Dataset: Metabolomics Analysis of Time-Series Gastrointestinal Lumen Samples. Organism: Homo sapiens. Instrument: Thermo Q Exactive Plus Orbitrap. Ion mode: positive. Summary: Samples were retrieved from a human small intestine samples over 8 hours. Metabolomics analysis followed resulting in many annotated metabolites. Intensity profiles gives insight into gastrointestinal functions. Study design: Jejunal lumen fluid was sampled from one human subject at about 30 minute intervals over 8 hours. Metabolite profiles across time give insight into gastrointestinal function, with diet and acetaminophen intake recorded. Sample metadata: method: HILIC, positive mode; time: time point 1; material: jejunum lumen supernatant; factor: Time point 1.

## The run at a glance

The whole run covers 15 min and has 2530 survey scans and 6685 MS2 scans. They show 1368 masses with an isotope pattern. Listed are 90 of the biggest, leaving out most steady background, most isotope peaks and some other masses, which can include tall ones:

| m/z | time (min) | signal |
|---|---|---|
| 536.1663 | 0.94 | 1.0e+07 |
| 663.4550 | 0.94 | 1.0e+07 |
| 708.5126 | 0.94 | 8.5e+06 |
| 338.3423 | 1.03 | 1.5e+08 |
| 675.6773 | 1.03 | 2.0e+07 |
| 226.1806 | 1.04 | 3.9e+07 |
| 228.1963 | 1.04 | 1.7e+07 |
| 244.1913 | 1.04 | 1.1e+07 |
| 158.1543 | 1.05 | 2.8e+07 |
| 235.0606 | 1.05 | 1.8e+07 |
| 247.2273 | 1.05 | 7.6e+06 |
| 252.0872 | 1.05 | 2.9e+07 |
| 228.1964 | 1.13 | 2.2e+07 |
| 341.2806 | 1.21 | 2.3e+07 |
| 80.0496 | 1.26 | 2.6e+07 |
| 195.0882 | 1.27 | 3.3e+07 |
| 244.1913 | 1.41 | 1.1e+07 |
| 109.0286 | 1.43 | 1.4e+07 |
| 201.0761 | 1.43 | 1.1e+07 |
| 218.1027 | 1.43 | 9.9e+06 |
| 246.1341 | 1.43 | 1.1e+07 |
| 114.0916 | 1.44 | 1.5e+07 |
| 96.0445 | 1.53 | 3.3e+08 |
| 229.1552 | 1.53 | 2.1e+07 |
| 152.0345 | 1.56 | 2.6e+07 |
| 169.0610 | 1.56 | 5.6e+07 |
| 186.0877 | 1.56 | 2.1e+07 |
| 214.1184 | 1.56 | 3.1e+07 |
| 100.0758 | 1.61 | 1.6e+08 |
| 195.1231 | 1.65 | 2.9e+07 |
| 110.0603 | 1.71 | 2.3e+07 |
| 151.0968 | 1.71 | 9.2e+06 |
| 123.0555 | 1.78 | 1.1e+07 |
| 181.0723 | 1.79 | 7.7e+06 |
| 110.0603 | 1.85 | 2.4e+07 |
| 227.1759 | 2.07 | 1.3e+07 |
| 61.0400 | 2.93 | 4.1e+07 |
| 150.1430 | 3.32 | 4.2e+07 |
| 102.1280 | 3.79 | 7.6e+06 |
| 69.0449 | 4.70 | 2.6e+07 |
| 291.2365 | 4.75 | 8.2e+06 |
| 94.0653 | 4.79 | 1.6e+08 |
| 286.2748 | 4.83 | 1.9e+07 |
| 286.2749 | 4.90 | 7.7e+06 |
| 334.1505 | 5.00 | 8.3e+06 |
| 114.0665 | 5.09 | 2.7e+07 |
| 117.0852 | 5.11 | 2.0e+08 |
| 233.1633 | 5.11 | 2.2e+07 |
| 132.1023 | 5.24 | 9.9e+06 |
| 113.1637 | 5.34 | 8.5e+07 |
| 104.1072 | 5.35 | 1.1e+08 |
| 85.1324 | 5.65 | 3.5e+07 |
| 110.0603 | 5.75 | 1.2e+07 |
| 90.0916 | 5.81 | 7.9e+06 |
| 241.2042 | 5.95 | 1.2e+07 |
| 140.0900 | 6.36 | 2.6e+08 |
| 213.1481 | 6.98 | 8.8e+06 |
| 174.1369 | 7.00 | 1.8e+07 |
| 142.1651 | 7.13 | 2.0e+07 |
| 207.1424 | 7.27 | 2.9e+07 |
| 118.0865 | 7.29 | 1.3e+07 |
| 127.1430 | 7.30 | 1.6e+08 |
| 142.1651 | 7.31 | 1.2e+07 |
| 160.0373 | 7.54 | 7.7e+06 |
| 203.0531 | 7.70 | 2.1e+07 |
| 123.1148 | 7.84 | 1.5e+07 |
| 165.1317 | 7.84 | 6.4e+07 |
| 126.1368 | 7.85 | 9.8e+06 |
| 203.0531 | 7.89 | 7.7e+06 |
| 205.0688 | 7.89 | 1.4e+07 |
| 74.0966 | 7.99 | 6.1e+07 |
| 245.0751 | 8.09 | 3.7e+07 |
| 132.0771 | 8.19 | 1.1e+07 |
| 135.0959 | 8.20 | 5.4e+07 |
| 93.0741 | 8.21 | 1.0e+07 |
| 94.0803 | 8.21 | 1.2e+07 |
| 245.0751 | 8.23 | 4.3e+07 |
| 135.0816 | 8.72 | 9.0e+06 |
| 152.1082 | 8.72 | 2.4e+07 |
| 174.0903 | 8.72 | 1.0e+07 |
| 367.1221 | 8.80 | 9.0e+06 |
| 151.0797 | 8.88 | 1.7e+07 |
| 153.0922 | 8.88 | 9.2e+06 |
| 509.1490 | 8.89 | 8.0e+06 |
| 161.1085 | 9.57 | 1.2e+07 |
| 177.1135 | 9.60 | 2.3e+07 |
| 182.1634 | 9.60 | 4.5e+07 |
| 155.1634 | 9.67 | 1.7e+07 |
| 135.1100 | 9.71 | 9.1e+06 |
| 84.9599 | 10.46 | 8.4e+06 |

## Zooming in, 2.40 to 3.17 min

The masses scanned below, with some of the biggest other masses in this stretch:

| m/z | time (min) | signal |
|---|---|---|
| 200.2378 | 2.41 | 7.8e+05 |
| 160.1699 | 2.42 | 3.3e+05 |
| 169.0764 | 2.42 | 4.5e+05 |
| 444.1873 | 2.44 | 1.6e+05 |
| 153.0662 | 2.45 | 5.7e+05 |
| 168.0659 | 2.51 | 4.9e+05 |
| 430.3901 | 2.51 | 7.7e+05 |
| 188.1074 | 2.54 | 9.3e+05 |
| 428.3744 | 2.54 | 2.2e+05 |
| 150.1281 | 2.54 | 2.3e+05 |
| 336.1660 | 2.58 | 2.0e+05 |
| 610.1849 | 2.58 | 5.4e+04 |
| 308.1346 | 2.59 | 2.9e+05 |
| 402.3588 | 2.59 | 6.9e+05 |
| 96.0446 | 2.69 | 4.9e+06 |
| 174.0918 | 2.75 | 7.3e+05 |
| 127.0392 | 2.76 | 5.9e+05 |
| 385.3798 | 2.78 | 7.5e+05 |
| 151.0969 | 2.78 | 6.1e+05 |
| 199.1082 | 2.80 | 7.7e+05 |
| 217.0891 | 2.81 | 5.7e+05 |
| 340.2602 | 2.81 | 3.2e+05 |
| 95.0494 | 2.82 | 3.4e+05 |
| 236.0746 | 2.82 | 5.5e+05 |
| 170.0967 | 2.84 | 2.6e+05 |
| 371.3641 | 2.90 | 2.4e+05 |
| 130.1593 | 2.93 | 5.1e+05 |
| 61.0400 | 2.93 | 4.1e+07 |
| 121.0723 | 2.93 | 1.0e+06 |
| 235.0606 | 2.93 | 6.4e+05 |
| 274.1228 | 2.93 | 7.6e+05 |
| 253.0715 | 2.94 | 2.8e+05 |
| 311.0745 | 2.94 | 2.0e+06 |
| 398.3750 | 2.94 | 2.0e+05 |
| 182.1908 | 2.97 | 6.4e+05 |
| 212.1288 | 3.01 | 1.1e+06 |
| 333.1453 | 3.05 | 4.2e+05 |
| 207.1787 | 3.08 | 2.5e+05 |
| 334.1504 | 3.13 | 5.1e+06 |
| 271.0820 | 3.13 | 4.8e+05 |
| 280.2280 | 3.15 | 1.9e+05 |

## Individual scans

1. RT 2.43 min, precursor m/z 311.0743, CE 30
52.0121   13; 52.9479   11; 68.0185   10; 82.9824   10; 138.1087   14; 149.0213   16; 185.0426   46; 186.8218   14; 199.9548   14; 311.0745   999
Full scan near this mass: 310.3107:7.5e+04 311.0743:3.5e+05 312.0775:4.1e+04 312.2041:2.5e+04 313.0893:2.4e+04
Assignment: Best ion formula, uncertain: C12H16NaO8+.

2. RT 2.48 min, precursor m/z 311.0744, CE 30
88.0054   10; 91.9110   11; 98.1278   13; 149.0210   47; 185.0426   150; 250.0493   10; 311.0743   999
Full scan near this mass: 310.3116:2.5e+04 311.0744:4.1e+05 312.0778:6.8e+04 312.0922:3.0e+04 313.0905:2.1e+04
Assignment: C12H16NaO8+; most likely C12H16O8 as [M+Na]+. No structure assigned. Confidence 0.89. Likely class: Organooxygen compounds.
Ranked candidates for C12H16O8 [M+Na]+: Cc1occc(=O)c1OC1OC(CO)C(O)C(O)C1O 0.20; Glucosylisomaltol, CC(=O)c1occc1OC1OC(CO)C(O)C(O)C1O 0.14; CC(=O)c1cc(OC2OC(CO)C(O)C(O)C2O)co1 0.09; Cc1c(OC2OC(CO)C(O)C(O)C2O)ccoc1=O (in silico) 0.04; Cc1c(OC2OC(CO)C(O)C(O)C2O)occc1=O (in silico) 0.03; other 0.50
Fragment ions: m/z 149.0210 C6H6NaO3+; m/z 185.0426 C6H10NaO5+; m/z 311.0743 C12H16NaO8+ precursor

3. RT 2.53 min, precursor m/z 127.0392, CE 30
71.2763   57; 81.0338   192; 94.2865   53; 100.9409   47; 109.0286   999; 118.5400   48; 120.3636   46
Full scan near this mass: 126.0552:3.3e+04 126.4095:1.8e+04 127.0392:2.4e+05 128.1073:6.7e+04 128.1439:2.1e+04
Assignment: The ion is C6H7O3+. Confidence 1.00.
Fragment ions: m/z 81.0338 C5H5O+ loss of CH2O2; m/z 109.0286 C6H5O2+ loss of H2O

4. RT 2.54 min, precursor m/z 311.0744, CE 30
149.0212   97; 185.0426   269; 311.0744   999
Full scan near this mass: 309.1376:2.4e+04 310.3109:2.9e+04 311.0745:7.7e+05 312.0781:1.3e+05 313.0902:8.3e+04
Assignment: C12H16NaO8+; most likely C12H16O8 as [M+Na]+. No structure assigned. Confidence 0.91.
Ranked candidates for C12H16O8 [M+Na]+: Cc1occc(=O)c1OC1OC(CO)C(O)C(O)C1O 0.28; Glucosylisomaltol, CC(=O)c1occc1OC1OC(CO)C(O)C(O)C1O 0.15; CC(=O)c1cc(OC2OC(CO)C(O)C(O)C2O)co1 0.13; other 0.44
Fragment ions: m/z 149.0212 C6H6NaO3+; m/z 185.0426 C6H10NaO5+; m/z 311.0744 C12H16NaO8+ precursor

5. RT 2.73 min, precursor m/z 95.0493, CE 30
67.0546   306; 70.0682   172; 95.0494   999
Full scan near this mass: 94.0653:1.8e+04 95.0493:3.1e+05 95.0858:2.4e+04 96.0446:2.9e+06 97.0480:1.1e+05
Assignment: Tentatively Phenol, Oc1ccccc1 (C6H6O, [M+H]+). This scan alone may not settle the call. Confidence 0.64.
Ranked candidates for C6H6O [M+H]+: Phenol, Oc1ccccc1 0.64; bicyclo[2.2.0]hex-5-en-2-one, O=C1CC2C=CC12 0.03; other 0.33
Fragment ions: m/z 67.0546 C5H7+ loss of CO; m/z 95.0494 C6H7O+ precursor

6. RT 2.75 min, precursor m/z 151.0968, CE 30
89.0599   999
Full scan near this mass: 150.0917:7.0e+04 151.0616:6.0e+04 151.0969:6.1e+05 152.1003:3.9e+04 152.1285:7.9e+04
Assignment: Likely Triethylene glycol, OCCOCCOCCO (C6H14O4, [M+H]+). Confidence 0.81. Likely class: Organooxygen compounds.
Ranked candidates for C6H14O4 [M+H]+: Triethylene glycol, OCCOCCOCCO 0.81; other 0.19
Fragment ions: m/z 89.0599 C4H9O2+ (*CCOCCO)

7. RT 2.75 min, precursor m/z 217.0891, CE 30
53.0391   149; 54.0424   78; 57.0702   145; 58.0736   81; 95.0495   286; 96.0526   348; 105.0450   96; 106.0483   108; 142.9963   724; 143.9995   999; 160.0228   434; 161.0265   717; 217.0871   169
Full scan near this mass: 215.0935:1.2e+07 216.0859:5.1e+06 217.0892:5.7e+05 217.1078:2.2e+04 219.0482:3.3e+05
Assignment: Likely magnesium adduct ion: MgC4H16N3O4Na+. Confidence 0.55.

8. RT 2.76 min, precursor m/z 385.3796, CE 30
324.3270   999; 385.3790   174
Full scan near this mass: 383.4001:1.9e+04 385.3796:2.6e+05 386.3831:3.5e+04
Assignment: C23H49N2O2+; most likely C23H48N2O2 as [M+H]+. No structure assigned. Confidence 0.95. Likely class: Fatty Acyls.
Ranked candidates for C23H48N2O2 [M+H]+: N,N-dimethyl-3-(octadecanoylamino)propan-1-amine oxide, CCCCCCCCCCCCCCCCCC(=O)NCCC[N+](C)(C)[O-] 0.44; CC(C)CCCCCCCCCCCCCCC(=O)NCCC[N+](C)(C)[O-] 0.06; other 0.50
Fragment ions: m/z 324.3270 C21H42NO+ loss of C2H7NO; m/z 385.3790 C23H49N2O2+ precursor

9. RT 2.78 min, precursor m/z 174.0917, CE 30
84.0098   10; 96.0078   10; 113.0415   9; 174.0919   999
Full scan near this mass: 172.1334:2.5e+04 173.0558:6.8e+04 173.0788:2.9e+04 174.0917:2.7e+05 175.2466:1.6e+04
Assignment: Best ion formula, uncertain: C11H12NO+.

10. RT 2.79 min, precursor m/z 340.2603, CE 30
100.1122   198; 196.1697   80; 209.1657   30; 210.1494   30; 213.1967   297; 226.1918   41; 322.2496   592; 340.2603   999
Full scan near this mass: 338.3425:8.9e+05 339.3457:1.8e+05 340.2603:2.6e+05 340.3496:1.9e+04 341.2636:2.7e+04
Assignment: C18H34N3O3+; most likely C18H33N3O3 as [M+H]+. No structure assigned. Confidence 0.95. Likely class: Lactams.
Ranked candidates for C18H33N3O3 [M+H]+: O=C1CCCCCNC(=O)CCCCC(=O)NCCCCCCN1 (in silico) 0.18; O=C1CCCCCNC(=O)CCCCCNC(=O)CCCCCN1 0.16; other 0.66
Fragment ions: m/z 100.1122 C6H14N+; m/z 196.1697 C12H22NO+; m/z 209.1657 C12H21N2O+; m/z 210.1494 C12H20NO2+; m/z 213.1967 C12H25N2O+; m/z 226.1918 C12H24N3O+; m/z 322.2496 C18H32N3O2+ loss of H2O; m/z 340.2603 C18H34N3O3+ precursor

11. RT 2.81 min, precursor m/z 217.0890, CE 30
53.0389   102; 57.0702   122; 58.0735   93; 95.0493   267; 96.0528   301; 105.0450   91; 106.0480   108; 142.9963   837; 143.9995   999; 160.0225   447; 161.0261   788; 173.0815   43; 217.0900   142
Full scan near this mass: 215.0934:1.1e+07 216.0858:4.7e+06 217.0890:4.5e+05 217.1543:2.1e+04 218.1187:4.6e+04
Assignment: Likely magnesium adduct ion: MgC4H16N3O4Na+. Confidence 0.55.

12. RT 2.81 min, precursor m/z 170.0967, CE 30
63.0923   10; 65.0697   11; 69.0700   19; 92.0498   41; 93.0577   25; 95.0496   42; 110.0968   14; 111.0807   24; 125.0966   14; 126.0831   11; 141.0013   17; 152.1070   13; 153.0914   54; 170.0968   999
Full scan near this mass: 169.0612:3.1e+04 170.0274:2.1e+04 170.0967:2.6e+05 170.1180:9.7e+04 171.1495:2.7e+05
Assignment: The ion is C12H12N+.

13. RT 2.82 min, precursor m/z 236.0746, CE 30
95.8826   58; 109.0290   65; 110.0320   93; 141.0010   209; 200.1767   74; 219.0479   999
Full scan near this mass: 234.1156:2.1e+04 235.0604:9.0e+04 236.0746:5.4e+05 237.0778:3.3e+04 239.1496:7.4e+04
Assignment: Best ion formula, uncertain: C12H14NO2S+. Confidence 0.76.
Fragment ions: m/z 109.0290 C6H5O2+; m/z 141.0010 C6H5O2S+ loss of C6H9N; m/z 219.0479 C12H11O2S+ loss of NH3

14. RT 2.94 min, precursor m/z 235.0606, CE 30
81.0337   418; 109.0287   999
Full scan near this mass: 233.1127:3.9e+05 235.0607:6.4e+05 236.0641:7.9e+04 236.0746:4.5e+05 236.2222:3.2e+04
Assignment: Tentatively Cirsiumaldehyde, O=Cc1ccc(COCc2ccc(C=O)o2)o1 or a related isomer (C12H10O5, [M+H]+). Confidence 0.58.
Ranked candidates for C12H10O5 [M+H]+: Cirsiumaldehyde, O=Cc1ccc(COCc2ccc(C=O)o2)o1 0.40; other 0.60
Fragment ions: m/z 81.0337 C5H5O+; m/z 109.0287 C6H5O2+

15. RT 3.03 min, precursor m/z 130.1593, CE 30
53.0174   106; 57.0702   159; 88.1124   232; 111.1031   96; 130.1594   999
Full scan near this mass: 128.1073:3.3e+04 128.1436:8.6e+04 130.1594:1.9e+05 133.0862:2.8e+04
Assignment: The ion is C8H20N+. Confidence 1.00. Likely class: Organonitrogen compounds.
Fragment ions: m/z 57.0702 C4H9+ loss of C4H11N; m/z 88.1124 C5H14N+ loss of C3H6; m/z 130.1594 C8H20N+ precursor

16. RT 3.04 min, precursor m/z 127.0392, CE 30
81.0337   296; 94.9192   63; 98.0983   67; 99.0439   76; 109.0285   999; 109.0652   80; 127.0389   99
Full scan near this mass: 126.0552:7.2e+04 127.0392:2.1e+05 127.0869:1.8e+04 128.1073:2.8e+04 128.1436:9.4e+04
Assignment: The ion is C6H7O3+. Confidence 1.00.
Fragment ions: m/z 81.0337 C5H5O+ loss of CH2O2; m/z 99.0439 C5H7O2+ loss of CO; m/z 109.0285 C6H5O2+ loss of H2O; m/z 127.0389 C6H7O3+ precursor

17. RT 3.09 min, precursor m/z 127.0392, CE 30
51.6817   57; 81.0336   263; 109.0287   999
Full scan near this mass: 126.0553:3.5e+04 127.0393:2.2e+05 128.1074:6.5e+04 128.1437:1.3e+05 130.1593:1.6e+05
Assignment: The ion is C6H7O3+. Confidence 1.00.
Fragment ions: m/z 81.0336 C5H5O+ loss of CH2O2; m/z 109.0287 C6H5O2+ loss of H2O

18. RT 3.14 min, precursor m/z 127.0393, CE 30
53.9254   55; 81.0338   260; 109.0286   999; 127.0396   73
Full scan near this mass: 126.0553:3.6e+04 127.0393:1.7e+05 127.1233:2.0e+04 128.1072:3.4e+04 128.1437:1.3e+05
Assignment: The ion is C6H7O3+. Confidence 1.00.
Fragment ions: m/z 81.0338 C5H5O+ loss of CH2O2; m/z 109.0286 C6H5O2+ loss of H2O; m/z 127.0396 C6H7O3+ precursor

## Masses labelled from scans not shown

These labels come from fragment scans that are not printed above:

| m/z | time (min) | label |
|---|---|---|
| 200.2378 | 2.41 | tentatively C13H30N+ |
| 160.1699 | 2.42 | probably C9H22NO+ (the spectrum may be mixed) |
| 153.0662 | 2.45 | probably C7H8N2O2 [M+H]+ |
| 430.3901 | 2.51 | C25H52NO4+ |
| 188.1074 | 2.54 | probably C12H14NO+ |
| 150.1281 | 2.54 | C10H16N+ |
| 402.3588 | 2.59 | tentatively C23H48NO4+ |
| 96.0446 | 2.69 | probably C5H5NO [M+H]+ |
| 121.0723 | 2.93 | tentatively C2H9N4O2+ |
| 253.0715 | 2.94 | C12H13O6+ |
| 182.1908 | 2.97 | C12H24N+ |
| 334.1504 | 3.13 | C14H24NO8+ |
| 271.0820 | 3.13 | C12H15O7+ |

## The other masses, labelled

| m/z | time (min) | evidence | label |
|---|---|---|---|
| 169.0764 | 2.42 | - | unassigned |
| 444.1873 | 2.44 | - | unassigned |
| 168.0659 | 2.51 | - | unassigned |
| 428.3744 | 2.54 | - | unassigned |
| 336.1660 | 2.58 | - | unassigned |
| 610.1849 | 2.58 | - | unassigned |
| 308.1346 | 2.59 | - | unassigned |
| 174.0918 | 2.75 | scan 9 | tentatively C11H12NO+ |
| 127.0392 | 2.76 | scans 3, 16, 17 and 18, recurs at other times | C6H7O3+ (perhaps background, or a peak's tail) |
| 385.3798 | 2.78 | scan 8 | probably C23H48N2O2 [M+H]+ |
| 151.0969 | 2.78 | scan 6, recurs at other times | likely Triethylene glycol, C6H14O4 [M+H]+, usually a lab contaminant (perhaps background, or a peak's tail) |
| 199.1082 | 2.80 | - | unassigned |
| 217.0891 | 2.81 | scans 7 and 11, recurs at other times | probably a magnesium adduct ion (perhaps background, or a peak's tail) |
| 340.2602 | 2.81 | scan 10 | probably C18H33N3O3 [M+H]+ |
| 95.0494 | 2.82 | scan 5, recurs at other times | tentatively Phenol, C6H6O [M+H]+ (perhaps background, or a peak's tail) |
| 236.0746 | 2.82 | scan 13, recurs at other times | tentatively C12H14NO2S+ (perhaps background, or a peak's tail) |
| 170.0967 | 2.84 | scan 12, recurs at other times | probably C12H12N+ (perhaps background, or a peak's tail) |
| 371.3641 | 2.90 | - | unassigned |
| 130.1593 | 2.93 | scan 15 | C8H20N+ |
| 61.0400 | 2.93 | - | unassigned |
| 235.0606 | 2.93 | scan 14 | tentatively Cirsiumaldehyde or an isomer, C12H10O5 [M+H]+ |
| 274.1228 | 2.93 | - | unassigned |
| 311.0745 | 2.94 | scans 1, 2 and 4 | probably C12H16O8 [M+Na]+ |
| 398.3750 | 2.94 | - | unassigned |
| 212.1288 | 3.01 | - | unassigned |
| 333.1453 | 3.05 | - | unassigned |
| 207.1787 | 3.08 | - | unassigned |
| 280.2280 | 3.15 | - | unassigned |